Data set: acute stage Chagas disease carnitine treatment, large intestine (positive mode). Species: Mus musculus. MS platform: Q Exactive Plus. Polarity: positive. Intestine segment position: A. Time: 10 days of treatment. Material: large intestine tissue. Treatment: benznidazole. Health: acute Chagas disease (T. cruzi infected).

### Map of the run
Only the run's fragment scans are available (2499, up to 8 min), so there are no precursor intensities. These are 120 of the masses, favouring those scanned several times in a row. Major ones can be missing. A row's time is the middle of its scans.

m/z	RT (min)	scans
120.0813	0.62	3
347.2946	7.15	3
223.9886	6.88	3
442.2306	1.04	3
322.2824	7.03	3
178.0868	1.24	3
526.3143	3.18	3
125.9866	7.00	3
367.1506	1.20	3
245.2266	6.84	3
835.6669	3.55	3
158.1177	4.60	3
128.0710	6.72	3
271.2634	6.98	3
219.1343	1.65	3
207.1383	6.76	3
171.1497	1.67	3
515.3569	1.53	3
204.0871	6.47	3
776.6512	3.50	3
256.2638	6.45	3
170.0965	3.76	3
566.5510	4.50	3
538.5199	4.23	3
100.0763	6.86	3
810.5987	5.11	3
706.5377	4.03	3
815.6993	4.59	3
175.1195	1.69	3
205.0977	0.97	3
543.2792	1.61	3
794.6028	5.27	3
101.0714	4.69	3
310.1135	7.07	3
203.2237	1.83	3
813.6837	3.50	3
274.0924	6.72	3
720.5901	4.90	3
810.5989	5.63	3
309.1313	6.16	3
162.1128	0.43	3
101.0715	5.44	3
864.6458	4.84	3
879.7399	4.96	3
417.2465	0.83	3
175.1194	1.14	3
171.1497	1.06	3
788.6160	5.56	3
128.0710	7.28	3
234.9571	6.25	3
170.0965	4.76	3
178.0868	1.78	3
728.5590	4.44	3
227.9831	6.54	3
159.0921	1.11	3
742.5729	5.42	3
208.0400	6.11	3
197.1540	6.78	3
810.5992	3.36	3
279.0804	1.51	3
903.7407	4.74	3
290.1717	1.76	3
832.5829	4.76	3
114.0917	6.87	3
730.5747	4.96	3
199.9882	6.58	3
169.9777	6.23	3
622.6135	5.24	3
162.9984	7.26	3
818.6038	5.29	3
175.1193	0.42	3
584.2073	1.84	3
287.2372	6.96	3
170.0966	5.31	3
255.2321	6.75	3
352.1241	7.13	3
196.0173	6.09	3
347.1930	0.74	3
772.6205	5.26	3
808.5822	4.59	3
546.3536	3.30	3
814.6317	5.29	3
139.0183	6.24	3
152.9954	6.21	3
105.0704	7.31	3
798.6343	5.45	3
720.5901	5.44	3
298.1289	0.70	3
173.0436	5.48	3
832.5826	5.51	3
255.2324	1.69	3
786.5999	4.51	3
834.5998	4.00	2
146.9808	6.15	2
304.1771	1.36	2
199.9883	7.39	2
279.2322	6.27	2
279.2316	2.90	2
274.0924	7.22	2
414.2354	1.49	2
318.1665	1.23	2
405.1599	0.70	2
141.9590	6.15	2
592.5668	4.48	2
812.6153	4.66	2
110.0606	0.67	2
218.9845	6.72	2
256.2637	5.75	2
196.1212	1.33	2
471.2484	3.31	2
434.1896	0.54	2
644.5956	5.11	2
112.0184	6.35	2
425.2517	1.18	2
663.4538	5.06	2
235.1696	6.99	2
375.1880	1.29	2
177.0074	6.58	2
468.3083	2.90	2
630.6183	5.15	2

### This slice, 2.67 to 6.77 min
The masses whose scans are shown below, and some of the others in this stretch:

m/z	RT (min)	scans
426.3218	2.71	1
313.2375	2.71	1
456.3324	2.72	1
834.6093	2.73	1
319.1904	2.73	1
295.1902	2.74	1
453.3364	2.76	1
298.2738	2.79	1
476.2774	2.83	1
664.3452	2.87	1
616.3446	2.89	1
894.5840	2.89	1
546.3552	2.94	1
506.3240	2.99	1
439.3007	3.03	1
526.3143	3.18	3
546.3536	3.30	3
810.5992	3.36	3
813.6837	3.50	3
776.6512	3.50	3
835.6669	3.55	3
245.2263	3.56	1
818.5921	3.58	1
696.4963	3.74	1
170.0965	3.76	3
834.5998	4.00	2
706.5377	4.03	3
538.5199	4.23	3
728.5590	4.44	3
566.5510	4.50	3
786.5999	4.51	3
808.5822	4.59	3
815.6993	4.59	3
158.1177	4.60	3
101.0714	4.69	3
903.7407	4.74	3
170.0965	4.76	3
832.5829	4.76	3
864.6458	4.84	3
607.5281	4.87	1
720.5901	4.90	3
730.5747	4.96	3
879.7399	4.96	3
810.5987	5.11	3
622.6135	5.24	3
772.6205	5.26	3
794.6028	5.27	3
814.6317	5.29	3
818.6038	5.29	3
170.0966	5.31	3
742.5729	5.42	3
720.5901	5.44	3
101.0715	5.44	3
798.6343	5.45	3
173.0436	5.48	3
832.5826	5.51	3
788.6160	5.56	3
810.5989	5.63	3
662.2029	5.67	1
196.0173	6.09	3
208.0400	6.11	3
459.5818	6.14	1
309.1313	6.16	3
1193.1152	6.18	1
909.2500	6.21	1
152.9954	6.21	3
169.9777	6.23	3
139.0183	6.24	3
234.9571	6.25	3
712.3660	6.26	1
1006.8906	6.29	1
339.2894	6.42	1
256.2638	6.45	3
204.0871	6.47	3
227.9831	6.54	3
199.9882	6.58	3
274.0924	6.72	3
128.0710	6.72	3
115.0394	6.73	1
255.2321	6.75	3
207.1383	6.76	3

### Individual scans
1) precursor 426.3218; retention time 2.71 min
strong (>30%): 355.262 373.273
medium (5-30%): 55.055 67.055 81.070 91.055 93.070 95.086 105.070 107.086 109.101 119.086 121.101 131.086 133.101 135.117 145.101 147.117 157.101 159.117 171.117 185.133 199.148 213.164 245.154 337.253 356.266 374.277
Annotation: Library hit: cholic acid; C24H40O5; [M+NH4]+; CC(CCC(=O)O)C1CCC2C3C(O)CC4CC(O)CCC4(C)C3CC(O)C12C. Compound class: Steroids and steroid derivatives.
Peak assignments:
  55.055 = C4H7+
  67.055 = C5H7+
  81.070 = C6H9+
  91.055 = C7H7+
  93.070 = C7H9+
  95.086 = C7H11+
  105.070 = C8H9+
  107.086 = C8H11+
  109.101 = C8H13+
  119.086 = C9H11+
  121.101 = C9H13+
  131.086 = C10H11+
  133.101 = C10H13+
  145.101 = C11H13+
  147.117 = C11H15+
  157.101 = C12H13+
  159.117 = C12H15+
  171.117 = C13H15+
  185.133 = C14H17+
  199.148 = C15H19+
  213.164 = C16H21+
  337.253 = C24H33O+
  355.262 = C24H35O2+
  373.273 = C24H37O3+

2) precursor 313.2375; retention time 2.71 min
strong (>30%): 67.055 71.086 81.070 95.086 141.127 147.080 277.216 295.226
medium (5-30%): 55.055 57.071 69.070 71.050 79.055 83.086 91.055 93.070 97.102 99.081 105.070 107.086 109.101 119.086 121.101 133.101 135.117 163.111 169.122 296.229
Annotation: Level 3: related to FA 18:3;O, with +H2O (+18.0106 Da). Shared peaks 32, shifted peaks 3. That gives C18H33O4+. Treat the relationship as a lead only.
Peak assignments:
  55.055 = C4H7+
  57.071 = C4H9+
  67.055 = C5H7+
  69.070 = C5H9+
  71.050 = C4H7O+
  71.086 = C5H11+
  79.055 = C6H7+
  81.070 = C6H9+
  83.086 = C6H11+
  91.055 = C7H7+
  93.070 = C7H9+
  95.086 = C7H11+
  97.102 = C7H13+
  99.081 = C6H11O+
  105.070 = C8H9+
  107.086 = C8H11+
  109.101 = C8H13+
  119.086 = C9H11+
  121.101 = C9H13+
  133.101 = C10H13+
  135.117 = C10H15+
  141.127 = C9H17O+
  163.111 = C11H15O+
  169.122 = C10H17O2+
  277.216 = C18H29O2+
  295.226 = C18H31O3+

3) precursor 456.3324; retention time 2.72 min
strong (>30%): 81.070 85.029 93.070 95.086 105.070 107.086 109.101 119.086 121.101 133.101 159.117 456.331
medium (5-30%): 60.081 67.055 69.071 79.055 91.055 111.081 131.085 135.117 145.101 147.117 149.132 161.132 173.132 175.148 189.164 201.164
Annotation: Fragments are those of a acylcarnitine. Mass fits CAR 18:2;O2, C25H45NO6, as [M+H]+.
Peak assignments:
  60.081 = C3H10N+
  67.055 = C5H7+
  69.071 = C5H9+
  79.055 = C6H7+
  81.070 = C6H9+
  85.029 = C4H5O2+
  91.055 = C7H7+
  93.070 = C7H9+
  95.086 = C7H11+
  105.070 = C8H9+
  107.086 = C8H11+
  109.101 = C8H13+
  111.081 = C7H11O+
  119.086 = C9H11+
  121.101 = C9H13+
  131.085 = C10H11+
  133.101 = C10H13+
  135.117 = C10H15+
  145.101 = C11H13+
  147.117 = C11H15+
  149.132 = C11H17+
  159.117 = C12H15+
  161.132 = C12H17+
  173.132 = C13H17+
  175.148 = C13H19+
  189.164 = C14H21+
  201.164 = C15H21+
  456.331 = precursor

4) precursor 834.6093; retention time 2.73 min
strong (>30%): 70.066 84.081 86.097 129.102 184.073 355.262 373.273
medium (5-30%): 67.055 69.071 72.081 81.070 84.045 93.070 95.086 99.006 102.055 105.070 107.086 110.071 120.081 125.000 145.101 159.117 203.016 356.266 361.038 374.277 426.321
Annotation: Elutes with scan 1, and the two masses fit one molecule, C24H40O5, as [M+NH4]+ there and [2M+NH4]+ here. From this scan alone: Fragments with one fitting formula: 159.117 C12H15+, 145.101 C11H13+, 120.081 C8H10N+, 110.071 C5H8N3+, 107.086 C8H11+, 105.070 C8H9+, 102.055 C4H8NO2+, 95.086 C7H11+, 93.070 C7H9+, 86.097 C5H12N+, 84.081 C5H10N+, 84.045 C4H6NO+, 81.070 C6H9+, 72.081 C4H10N+, 70.066 C4H8N+, 69.071 C5H9+, 67.055 C5H7+. Often a marker: 120.081 (phenylalanine immonium), 110.071 (histidine immonium), 84.081 (lysine or pipecolate immonium); isomers are possible.

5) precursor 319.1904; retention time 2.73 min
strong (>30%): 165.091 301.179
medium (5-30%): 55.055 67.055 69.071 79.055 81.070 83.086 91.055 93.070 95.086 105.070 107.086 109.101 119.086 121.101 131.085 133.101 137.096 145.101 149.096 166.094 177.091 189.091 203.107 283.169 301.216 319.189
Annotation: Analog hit: FA 18:4;O | [M+H-H2O]+ | delta +43.9898 | +CO2. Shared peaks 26, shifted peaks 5. That gives C19H27O4+. The link is tentative.
Peak assignments:
  55.055 = C4H7+
  67.055 = C5H7+
  69.071 = C5H9+
  79.055 = C6H7+
  81.070 = C6H9+
  83.086 = C6H11+
  91.055 = C7H7+
  93.070 = C7H9+
  95.086 = C7H11+
  105.070 = C8H9+
  107.086 = C8H11+
  109.101 = C8H13+
  119.086 = C9H11+
  121.101 = C9H13+
  131.085 = C10H11+
  133.101 = C10H13+
  137.096 = C9H13O+
  145.101 = C11H13+
  149.096 = C10H13O+
  165.091 = C10H13O2+
  177.091 = C11H13O2+
  189.091 = C12H13O2+
  203.107 = C13H15O2+
  301.179 = C19H25O3+
  319.189 = precursor

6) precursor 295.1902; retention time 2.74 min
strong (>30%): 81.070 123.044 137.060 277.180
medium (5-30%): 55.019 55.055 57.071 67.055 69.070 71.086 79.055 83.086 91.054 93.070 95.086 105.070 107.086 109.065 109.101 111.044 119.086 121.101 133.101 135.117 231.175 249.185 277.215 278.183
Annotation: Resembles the [M+H-2H2O]+ spectrum of FA 18:2;O3 (m/z 293.2111); the precursor differs by +O -CH2. 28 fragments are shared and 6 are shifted. Ion formula C17H27O4+. The formula is firmer than the structure.
Peak assignments:
  55.019 = C3H3O+
  55.055 = C4H7+
  67.055 = C5H7+
  69.070 = C5H9+
  79.055 = C6H7+
  81.070 = C6H9+
  83.086 = C6H11+
  91.054 = C7H7+
  93.070 = C7H9+
  95.086 = C7H11+
  105.070 = C8H9+
  107.086 = C8H11+
  109.065 = C7H9O+
  109.101 = C8H13+
  111.044 = C6H7O2+
  119.086 = C9H11+
  121.101 = C9H13+
  123.044 = C7H7O2+
  133.101 = C10H13+
  135.117 = C10H15+
  137.060 = C8H9O2+
  231.175 = C16H23O+
  249.185 = C16H25O2+
  277.180 = C17H25O3+

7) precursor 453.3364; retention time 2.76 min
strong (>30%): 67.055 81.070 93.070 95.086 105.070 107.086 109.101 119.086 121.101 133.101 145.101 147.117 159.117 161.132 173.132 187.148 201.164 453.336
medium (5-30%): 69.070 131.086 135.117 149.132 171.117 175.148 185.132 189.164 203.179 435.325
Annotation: The ion is C30H45O3+. (p = 1.00). Likely class: Prenol lipids.
Peak assignments:
  67.055 = C5H7+
  69.070 = C5H9+
  81.070 = C6H9+
  93.070 = C7H9+
  95.086 = C7H11+
  105.070 = C8H9+
  107.086 = C8H11+
  109.101 = C8H13+
  119.086 = C9H11+
  121.101 = C9H13+
  131.086 = C10H11+
  133.101 = C10H13+
  135.117 = C10H15+
  145.101 = C11H13+
  147.117 = C11H15+
  149.132 = C11H17+
  159.117 = C12H15+
  161.132 = C12H17+
  171.117 = C13H15+
  173.132 = C13H17+
  175.148 = C13H19+
  185.132 = C14H17+
  187.148 = C14H19+
  189.164 = C14H21+
  201.164 = C15H21+
  203.179 = C15H23+
  435.325 = C30H43O2+
  453.336 = precursor

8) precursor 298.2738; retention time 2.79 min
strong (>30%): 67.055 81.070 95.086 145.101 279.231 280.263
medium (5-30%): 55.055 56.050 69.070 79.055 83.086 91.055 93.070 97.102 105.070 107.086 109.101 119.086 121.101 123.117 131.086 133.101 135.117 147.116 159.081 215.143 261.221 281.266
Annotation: The ion is C18H36NO2+. (p = 1.00).
Peak assignments:
  55.055 = C4H7+
  56.050 = C3H6N+
  67.055 = C5H7+
  69.070 = C5H9+
  79.055 = C6H7+
  81.070 = C6H9+
  83.086 = C6H11+
  91.055 = C7H7+
  93.070 = C7H9+
  95.086 = C7H11+
  97.102 = C7H13+
  105.070 = C8H9+
  107.086 = C8H11+
  109.101 = C8H13+
  119.086 = C9H11+
  121.101 = C9H13+
  123.117 = C9H15+
  131.086 = C10H11+
  133.101 = C10H13+
  135.117 = C10H15+
  145.101 = C11H13+
  147.116 = C11H15+

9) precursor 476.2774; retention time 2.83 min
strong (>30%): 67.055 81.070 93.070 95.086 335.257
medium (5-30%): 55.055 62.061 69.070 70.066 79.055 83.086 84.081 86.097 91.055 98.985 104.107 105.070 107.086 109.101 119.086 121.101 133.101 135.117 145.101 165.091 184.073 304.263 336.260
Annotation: The ion is C23H43NO7P+. (p = 1.00). Likely class: Glycerophospholipids.
Peak assignments:
  55.055 = C4H7+
  62.061 = C2H8NO+
  67.055 = C5H7+
  69.070 = C5H9+
  70.066 = C4H8N+
  79.055 = C6H7+
  81.070 = C6H9+
  83.086 = C6H11+
  84.081 = C5H10N+
  86.097 = C5H12N+
  91.055 = C7H7+
  93.070 = C7H9+
  95.086 = C7H11+
  98.985 = H4O4P+
  104.107 = C5H14NO+
  105.070 = C8H9+
  107.086 = C8H11+
  109.101 = C8H13+
  119.086 = C9H11+
  121.101 = C9H13+
  133.101 = C10H13+
  135.117 = C10H15+
  145.101 = C11H13+
  165.091 = C10H13O2+
  184.073 = C5H15NO4P+
  304.263 = C20H34NO+
  335.257 = C21H35O3+

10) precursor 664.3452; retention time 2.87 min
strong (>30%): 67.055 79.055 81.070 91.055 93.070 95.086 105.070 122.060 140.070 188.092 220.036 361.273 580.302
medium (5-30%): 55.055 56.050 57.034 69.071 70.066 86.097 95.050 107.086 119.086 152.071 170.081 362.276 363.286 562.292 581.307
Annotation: Likely formula C31H54NO12P ([M+H]+, ion C31H55NO12P+). (p = 0.91).
Peak assignments:
  55.055 = C4H7+
  56.050 = C3H6N+
  57.034 = C3H5O+
  67.055 = C5H7+
  69.071 = C5H9+
  70.066 = C4H8N+
  79.055 = C6H7+
  81.070 = C6H9+
  86.097 = C5H12N+
  91.055 = C7H7+
  93.070 = C7H9+
  95.050 = C6H7O+
  95.086 = C7H11+
  105.070 = C8H9+
  107.086 = C8H11+
  119.086 = C9H11+
  122.060 = C7H8NO+
  140.070 = C7H10NO2+
  152.071 = C8H10NO2+
  170.081 = C8H12NO3+
  188.092 = C8H14NO4+
  220.036 = C7H11NO5P+
  361.273 = C23H37O3+
  562.292 = C30H45NO7P+
Structure candidates for C31H54NO12P [M+H]+, most likely first:
  0.14 CCCCCC=CCC=CCC=CCC=CCCCC(=O)OC(CO)COP(=O)(O)OCCNCC1(O)OCC(O)C(O)C1O (in silico)
  0.08 CCCCCC=CCC=CCC=CCC=CCCCC(=O)OCC(O)COP(=O)(O)OCCNCC1(O)OCC(O)C(O)C1O (in silico)
  0.78 not listed

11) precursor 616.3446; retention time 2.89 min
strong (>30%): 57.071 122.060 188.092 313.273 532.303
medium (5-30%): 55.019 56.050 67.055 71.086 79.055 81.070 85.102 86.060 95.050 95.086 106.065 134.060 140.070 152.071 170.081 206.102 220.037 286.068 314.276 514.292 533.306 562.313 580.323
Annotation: Likely formula C27H54NO12P ([M+H]+, ion C27H55NO12P+). (p = 0.92). Likely class: Glycerophospholipids.
Peak assignments:
  55.019 = C3H3O+
  56.050 = C3H6N+
  57.071 = C4H9+
  67.055 = C5H7+
  71.086 = C5H11+
  79.055 = C6H7+
  81.070 = C6H9+
  85.102 = C6H13+
  86.060 = C4H8NO+
  95.050 = C6H7O+
  95.086 = C7H11+
  106.065 = C7H8N+
  122.060 = C7H8NO+
  134.060 = C8H8NO+
  140.070 = C7H10NO2+
  152.071 = C8H10NO2+
  170.081 = C8H12NO3+
  188.092 = C8H14NO4+
  220.037 = C7H11NO5P+
  286.068 = C8H17NO8P+
  313.273 = C19H37O3+
  532.303 = C26H47NO8P+
  580.323 = C27H51NO10P+
Structure candidates for C27H54NO12P [M+H]+, most likely first:
  0.24 CCCCCCCCCCCCCCCC(=O)OCC(O)COP(=O)(O)OCCNCC1(O)OCC(O)C(O)C1O
  0.09 CCCCCCCCCCCCCCCC(=O)OC(CO)COP(=O)(O)OCCNCC1(O)OCC(O)C(O)C1O
  0.67 not listed

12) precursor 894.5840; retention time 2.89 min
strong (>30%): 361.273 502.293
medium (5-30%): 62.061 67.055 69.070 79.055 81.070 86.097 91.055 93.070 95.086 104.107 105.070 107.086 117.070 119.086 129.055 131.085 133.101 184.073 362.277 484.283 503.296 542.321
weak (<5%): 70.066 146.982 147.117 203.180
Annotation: Fragments with one fitting formula: 133.101 C10H13+, 131.085 C10H11+, 119.086 C9H11+, 117.070 C9H9+, 107.086 C8H11+, 105.070 C8H9+, 104.107 C5H14NO+, 95.086 C7H11+, 93.070 C7H9+, 91.055 C7H7+, 86.097 C5H12N+, 81.070 C6H9+, 79.055 C6H7+, 69.070 C5H9+, 67.055 C5H7+, 62.061 C2H8NO+. Often a marker: 104.107 (choline), 91.055 (benzyl or tropylium); isomers are possible.

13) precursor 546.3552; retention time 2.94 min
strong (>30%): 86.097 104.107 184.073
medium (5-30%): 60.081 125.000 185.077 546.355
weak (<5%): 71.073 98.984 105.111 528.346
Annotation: [M+H]+ of LPC 20:3, C28H52NO7P (rule-based lipid annotation).
Peak assignments:
  60.081 = C3H10N+
  86.097 = C5H12N+
  104.107 = C5H14NO+
  125.000 = C2H6O4P+
  184.073 = C5H15NO4P+
  546.355 = precursor

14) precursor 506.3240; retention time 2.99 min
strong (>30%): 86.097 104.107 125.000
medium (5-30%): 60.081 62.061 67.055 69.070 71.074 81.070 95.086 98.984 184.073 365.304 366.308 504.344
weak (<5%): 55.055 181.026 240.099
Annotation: The ion is C25H49NO7P+. (p = 1.00). Likely class: Glycerophospholipids.
Peak assignments:
  55.055 = C4H7+
  60.081 = C3H10N+
  62.061 = C2H8NO+
  67.055 = C5H7+
  69.070 = C5H9+
  81.070 = C6H9+
  86.097 = C5H12N+
  95.086 = C7H11+
  98.984 = H4O4P+
  104.107 = C5H14NO+
  125.000 = C2H6O4P+
  181.026 = C5H10O5P+
  184.073 = C5H15NO4P+
  365.304 = C23H41O3+

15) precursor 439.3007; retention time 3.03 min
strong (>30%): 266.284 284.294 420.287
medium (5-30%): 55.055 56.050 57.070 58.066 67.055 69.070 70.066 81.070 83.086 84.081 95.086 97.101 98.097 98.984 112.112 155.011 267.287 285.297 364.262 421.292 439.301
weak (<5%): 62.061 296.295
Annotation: Best ion formula, uncertain: C21H45NO6P+. What was isolated is the M+1 isotope of that ion. (p = 0.51)

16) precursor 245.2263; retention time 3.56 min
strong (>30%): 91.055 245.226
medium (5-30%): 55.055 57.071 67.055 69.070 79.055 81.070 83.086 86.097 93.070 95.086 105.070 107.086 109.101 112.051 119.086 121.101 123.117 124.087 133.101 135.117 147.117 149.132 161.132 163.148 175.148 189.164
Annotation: Precursor loses C4H8 to 189.164. Fragments with one fitting formula: 163.148 C12H19+, 161.132 C12H17+, 149.132 C11H17+, 147.117 C11H15+, 135.117 C10H15+, 133.101 C10H13+, 123.117 C9H15+, 121.101 C9H13+, 119.086 C9H11+, 109.101 C8H13+, 107.086 C8H11+, 105.070 C8H9+, 95.086 C7H11+, 93.070 C7H9+, 91.055 C7H7+, 83.086 C6H11+, 81.070 C6H9+, 79.055 C6H7+, 69.070 C5H9+, 67.055 C5H7+, 57.071 C4H9+, 55.055 C4H7+. Often a marker: 91.055 (benzyl or tropylium); isomers are possible.

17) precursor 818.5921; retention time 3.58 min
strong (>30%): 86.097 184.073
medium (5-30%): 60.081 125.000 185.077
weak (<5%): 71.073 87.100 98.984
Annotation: A weak lead: PC 36:2;O2, C44H84NO10P, [M+H]+. (p = 0.68).
Peak assignments:
  60.081 = C3H10N+
  86.097 = C5H12N+
  125.000 = C2H6O4P+
  184.073 = C5H15NO4P+

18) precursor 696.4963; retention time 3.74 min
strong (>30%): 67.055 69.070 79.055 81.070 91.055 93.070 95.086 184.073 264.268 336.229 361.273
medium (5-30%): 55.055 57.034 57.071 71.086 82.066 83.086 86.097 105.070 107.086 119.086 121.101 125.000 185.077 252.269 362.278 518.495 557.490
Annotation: Best ion formula, uncertain: C39H71NO7P+. (p = 0.49).
Peak assignments:
  55.055 = C4H7+
  57.034 = C3H5O+
  57.071 = C4H9+
  67.055 = C5H7+
  69.070 = C5H9+
  71.086 = C5H11+
  79.055 = C6H7+
  81.070 = C6H9+
  82.066 = C5H8N+
  83.086 = C6H11+
  86.097 = C5H12N+
  91.055 = C7H7+
  93.070 = C7H9+
  95.086 = C7H11+
  105.070 = C8H9+
  107.086 = C8H11+
  119.086 = C9H11+
  121.101 = C9H13+
  125.000 = C2H6O4P+
  184.073 = C5H15NO4P+
  252.269 = C17H34N+
  264.268 = C18H34N+
  336.229 = C20H32O4+•
  361.273 = C23H37O3+
  518.495 = C34H64NO2+

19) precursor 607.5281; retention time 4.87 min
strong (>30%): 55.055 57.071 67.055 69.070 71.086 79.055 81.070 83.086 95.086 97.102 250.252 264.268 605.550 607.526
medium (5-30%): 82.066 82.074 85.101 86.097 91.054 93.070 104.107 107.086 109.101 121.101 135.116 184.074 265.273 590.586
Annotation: Fragments with one fitting formula: 135.116 C10H15+, 121.101 C9H13+, 109.101 C8H13+, 107.086 C8H11+, 104.107 C5H14NO+, 97.102 C7H13+, 95.086 C7H11+, 93.070 C7H9+, 91.054 C7H7+, 86.097 C5H12N+, 85.101 C6H13+, 83.086 C6H11+, 82.066 C5H8N+, 81.070 C6H9+, 79.055 C6H7+, 71.086 C5H11+, 69.070 C5H9+, 67.055 C5H7+, 57.071 C4H9+, 55.055 C4H7+. Often a marker: 104.107 (choline); isomers are possible.

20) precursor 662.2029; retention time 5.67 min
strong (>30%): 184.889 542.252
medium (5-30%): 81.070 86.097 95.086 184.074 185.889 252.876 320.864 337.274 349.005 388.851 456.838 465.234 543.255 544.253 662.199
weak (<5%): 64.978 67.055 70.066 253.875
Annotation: Fragments with one fitting formula: 95.086 C7H11+, 86.097 C5H12N+, 81.070 C6H9+.

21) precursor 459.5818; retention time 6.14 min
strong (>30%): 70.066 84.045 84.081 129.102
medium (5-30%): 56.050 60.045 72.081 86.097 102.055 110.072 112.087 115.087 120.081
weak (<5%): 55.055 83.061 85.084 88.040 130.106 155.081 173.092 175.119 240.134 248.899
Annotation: Fragments with one fitting formula: 120.081 C8H10N+, 115.087 C5H11N2O+, 112.087 C5H10N3+, 110.072 C5H8N3+, 102.055 C4H8NO2+, 86.097 C5H12N+, 84.081 C5H10N+, 84.045 C4H6NO+, 72.081 C4H10N+, 70.066 C4H8N+, 60.045 C2H6NO+, 56.050 C3H6N+. Often a marker: 110.072 (histidine immonium), 86.097 (leucine or isoleucine immonium), 84.081 (lysine or pipecolate immonium); isomers are possible.

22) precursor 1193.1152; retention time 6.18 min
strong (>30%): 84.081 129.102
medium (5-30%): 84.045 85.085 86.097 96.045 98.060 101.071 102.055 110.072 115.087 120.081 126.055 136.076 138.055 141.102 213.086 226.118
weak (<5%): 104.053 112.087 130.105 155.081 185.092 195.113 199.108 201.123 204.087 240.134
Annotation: Fragments with one fitting formula: 120.081 C8H10N+, 115.087 C5H11N2O+, 110.072 C5H8N3+, 102.055 C4H8NO2+, 101.071 C4H9N2O+, 98.060 C5H8NO+, 96.045 C5H6NO+, 86.097 C5H12N+, 84.081 C5H10N+, 84.045 C4H6NO+. Often a marker: 110.072 (histidine immonium), 86.097 (leucine or isoleucine immonium), 84.081 (lysine or pipecolate immonium); isomers are possible.

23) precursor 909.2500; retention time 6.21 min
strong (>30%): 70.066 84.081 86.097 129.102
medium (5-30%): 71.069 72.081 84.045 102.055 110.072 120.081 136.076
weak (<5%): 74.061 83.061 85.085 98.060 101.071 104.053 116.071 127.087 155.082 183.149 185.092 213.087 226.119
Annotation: Fragments with one fitting formula: 136.076 C8H10NO+, 120.081 C8H10N+, 110.072 C5H8N3+, 102.055 C4H8NO2+, 86.097 C5H12N+, 84.081 C5H10N+, 84.045 C4H6NO+, 72.081 C4H10N+, 70.066 C4H8N+. Often a marker: 110.072 (histidine immonium), 86.097 (leucine or isoleucine immonium), 84.081 (lysine or pipecolate immonium); isomers are possible.

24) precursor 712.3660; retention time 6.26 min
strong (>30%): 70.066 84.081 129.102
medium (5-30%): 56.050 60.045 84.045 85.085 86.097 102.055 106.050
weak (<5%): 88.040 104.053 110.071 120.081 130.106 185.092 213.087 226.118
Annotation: Fragments with one fitting formula: 106.050 C3H8NO3+, 102.055 C4H8NO2+, 86.097 C5H12N+, 84.081 C5H10N+, 84.045 C4H6NO+, 70.066 C4H8N+, 60.045 C2H6NO+, 56.050 C3H6N+. Often a marker: 86.097 (leucine or isoleucine immonium), 84.081 (lysine or pipecolate immonium), 84.045 (glutamate or glutamine fragment); isomers are possible.

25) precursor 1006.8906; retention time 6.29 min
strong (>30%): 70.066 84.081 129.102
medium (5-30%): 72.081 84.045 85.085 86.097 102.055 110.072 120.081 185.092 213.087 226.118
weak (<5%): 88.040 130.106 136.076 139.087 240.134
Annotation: Fragments with one fitting formula: 120.081 C8H10N+, 110.072 C5H8N3+, 102.055 C4H8NO2+, 86.097 C5H12N+, 84.081 C5H10N+, 84.045 C4H6NO+, 72.081 C4H10N+, 70.066 C4H8N+. Often a marker: 86.097 (leucine or isoleucine immonium), 84.081 (lysine or pipecolate immonium), 84.045 (glutamate or glutamine fragment); isomers are possible.

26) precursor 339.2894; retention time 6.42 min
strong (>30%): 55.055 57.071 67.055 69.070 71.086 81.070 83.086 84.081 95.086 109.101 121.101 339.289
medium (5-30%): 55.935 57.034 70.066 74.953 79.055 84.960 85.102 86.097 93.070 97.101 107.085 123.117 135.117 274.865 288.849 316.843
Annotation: Fragments with one fitting formula: 135.117 C10H15+, 123.117 C9H15+, 121.101 C9H13+, 109.101 C8H13+, 107.085 C8H11+, 97.101 C7H13+, 95.086 C7H11+, 93.070 C7H9+, 86.097 C5H12N+, 85.102 C6H13+, 84.081 C5H10N+, 83.086 C6H11+, 81.070 C6H9+, 79.055 C6H7+, 71.086 C5H11+, 70.066 C4H8N+, 69.070 C5H9+, 67.055 C5H7+, 57.071 C4H9+, 57.034 C3H5O+, 55.055 C4H7+. Often a marker: 84.081 (lysine or pipecolate immonium), 70.066 (proline immonium); isomers are possible.

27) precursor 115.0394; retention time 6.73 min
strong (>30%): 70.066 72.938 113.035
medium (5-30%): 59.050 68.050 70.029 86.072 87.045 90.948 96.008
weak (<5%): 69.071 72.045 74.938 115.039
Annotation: Fragments with one fitting formula: 87.045 C4H7O2+, 70.029 C3H4NO+, 59.050 C3H7O+.

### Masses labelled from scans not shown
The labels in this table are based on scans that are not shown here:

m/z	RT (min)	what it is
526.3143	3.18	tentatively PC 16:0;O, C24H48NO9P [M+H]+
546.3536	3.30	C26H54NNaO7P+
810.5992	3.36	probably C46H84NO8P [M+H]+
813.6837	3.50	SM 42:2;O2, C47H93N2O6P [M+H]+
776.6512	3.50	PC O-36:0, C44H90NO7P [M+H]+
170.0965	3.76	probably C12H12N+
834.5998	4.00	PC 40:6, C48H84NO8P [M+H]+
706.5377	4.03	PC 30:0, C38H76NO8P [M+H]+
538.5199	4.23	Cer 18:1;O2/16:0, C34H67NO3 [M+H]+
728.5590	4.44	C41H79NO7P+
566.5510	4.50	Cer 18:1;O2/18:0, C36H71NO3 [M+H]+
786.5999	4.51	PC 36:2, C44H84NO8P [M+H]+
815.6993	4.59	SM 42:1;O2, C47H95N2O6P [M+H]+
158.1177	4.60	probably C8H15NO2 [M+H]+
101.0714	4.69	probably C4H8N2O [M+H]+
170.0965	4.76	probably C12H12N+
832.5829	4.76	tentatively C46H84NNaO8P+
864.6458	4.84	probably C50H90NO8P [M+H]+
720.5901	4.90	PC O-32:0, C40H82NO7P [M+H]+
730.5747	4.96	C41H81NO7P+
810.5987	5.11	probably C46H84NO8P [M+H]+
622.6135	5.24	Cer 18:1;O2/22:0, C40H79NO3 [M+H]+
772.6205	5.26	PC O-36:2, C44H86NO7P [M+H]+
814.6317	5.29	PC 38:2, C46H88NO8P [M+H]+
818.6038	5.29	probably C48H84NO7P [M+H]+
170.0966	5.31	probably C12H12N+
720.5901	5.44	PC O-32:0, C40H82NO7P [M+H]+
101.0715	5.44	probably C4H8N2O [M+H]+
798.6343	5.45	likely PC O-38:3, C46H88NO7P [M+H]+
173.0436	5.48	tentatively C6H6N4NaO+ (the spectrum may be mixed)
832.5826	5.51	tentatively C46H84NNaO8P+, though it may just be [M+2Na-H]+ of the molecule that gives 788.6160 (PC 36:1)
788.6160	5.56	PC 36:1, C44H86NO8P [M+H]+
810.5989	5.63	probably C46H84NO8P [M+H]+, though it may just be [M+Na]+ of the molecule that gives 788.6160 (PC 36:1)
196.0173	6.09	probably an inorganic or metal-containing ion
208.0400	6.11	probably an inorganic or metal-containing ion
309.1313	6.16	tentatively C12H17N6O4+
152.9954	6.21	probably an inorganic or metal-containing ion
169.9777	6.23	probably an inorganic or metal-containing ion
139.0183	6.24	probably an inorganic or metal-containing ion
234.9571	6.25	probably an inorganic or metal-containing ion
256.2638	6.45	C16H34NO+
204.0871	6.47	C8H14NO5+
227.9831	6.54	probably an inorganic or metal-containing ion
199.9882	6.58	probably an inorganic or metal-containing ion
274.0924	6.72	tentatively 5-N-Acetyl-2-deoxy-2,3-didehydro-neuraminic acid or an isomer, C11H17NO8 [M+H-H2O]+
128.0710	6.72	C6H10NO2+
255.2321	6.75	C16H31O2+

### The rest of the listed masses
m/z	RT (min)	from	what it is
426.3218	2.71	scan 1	putatively cholic acid, C24H40O5 [M+NH4]+
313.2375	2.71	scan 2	C18H33O4+
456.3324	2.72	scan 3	CAR 18:2;O2, C25H45NO6 [M+H]+
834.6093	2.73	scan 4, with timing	probably [2M+NH4]+ of the molecule that gives 426.3218 (putatively cholic acid)
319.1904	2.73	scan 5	C19H27O4+
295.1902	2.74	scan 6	C17H27O4+
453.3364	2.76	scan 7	C30H45O3+
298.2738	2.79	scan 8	C18H36NO2+
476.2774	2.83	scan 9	C23H43NO7P+
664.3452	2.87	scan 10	probably C31H54NO12P [M+H]+
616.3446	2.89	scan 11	probably C27H54NO12P [M+H]+
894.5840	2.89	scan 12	unknown
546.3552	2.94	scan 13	LPC 20:3, C28H52NO7P [M+H]+
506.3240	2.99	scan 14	C25H49NO7P+
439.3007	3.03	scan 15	perhaps an isotope peak of C21H45NO6P+
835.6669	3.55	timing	probably [M+Na]+ of the molecule that gives 813.6837 (SM 42:2;O2)
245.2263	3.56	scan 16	unknown
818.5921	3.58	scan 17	tentatively PC 36:2;O2, C44H84NO10P [M+H]+
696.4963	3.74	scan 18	tentatively C39H71NO7P+
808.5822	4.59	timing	probably [M+Na]+ of the molecule that gives 786.5999 (PC 36:2)
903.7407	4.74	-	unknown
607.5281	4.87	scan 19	unknown
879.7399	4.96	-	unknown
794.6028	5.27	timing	probably [M+Na]+ of the molecule that gives 772.6205 (PC O-36:2)
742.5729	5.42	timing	probably [M+Na]+ of the molecule that gives 720.5901 (PC O-32:0)
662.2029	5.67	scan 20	unknown
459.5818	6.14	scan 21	unknown
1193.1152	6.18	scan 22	unknown
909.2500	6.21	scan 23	unknown
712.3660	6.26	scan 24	unknown
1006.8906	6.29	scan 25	unknown
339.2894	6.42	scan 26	unknown
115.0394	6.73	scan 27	unknown
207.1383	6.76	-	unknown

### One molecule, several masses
- At 2.71 min, 2 masses probably come from one molecule, putatively cholic acid (C24H40O5): 426.3218 [M+NH4]+ and 834.6093 [2M+NH4]+.
- At 3.50 min, 2 masses probably come from one molecule, SM 42:2;O2 (C47H93N2O6P): 813.6837 [M+H]+ and 835.6669 [M+Na]+.
- At 4.51 min, 2 masses probably come from one molecule, PC 36:2 (C44H84NO8P): 786.5999 [M+H]+ and 808.5822 [M+Na]+.
- At 5.26 min, 2 masses probably come from one molecule, PC O-36:2 (C44H86NO7P): 772.6205 [M+H]+ and 794.6028 [M+Na]+.
- At 5.44 min, 2 masses probably come from one molecule, PC O-32:0 (C40H82NO7P): 720.5901 [M+H]+ and 742.5729 [M+Na]+.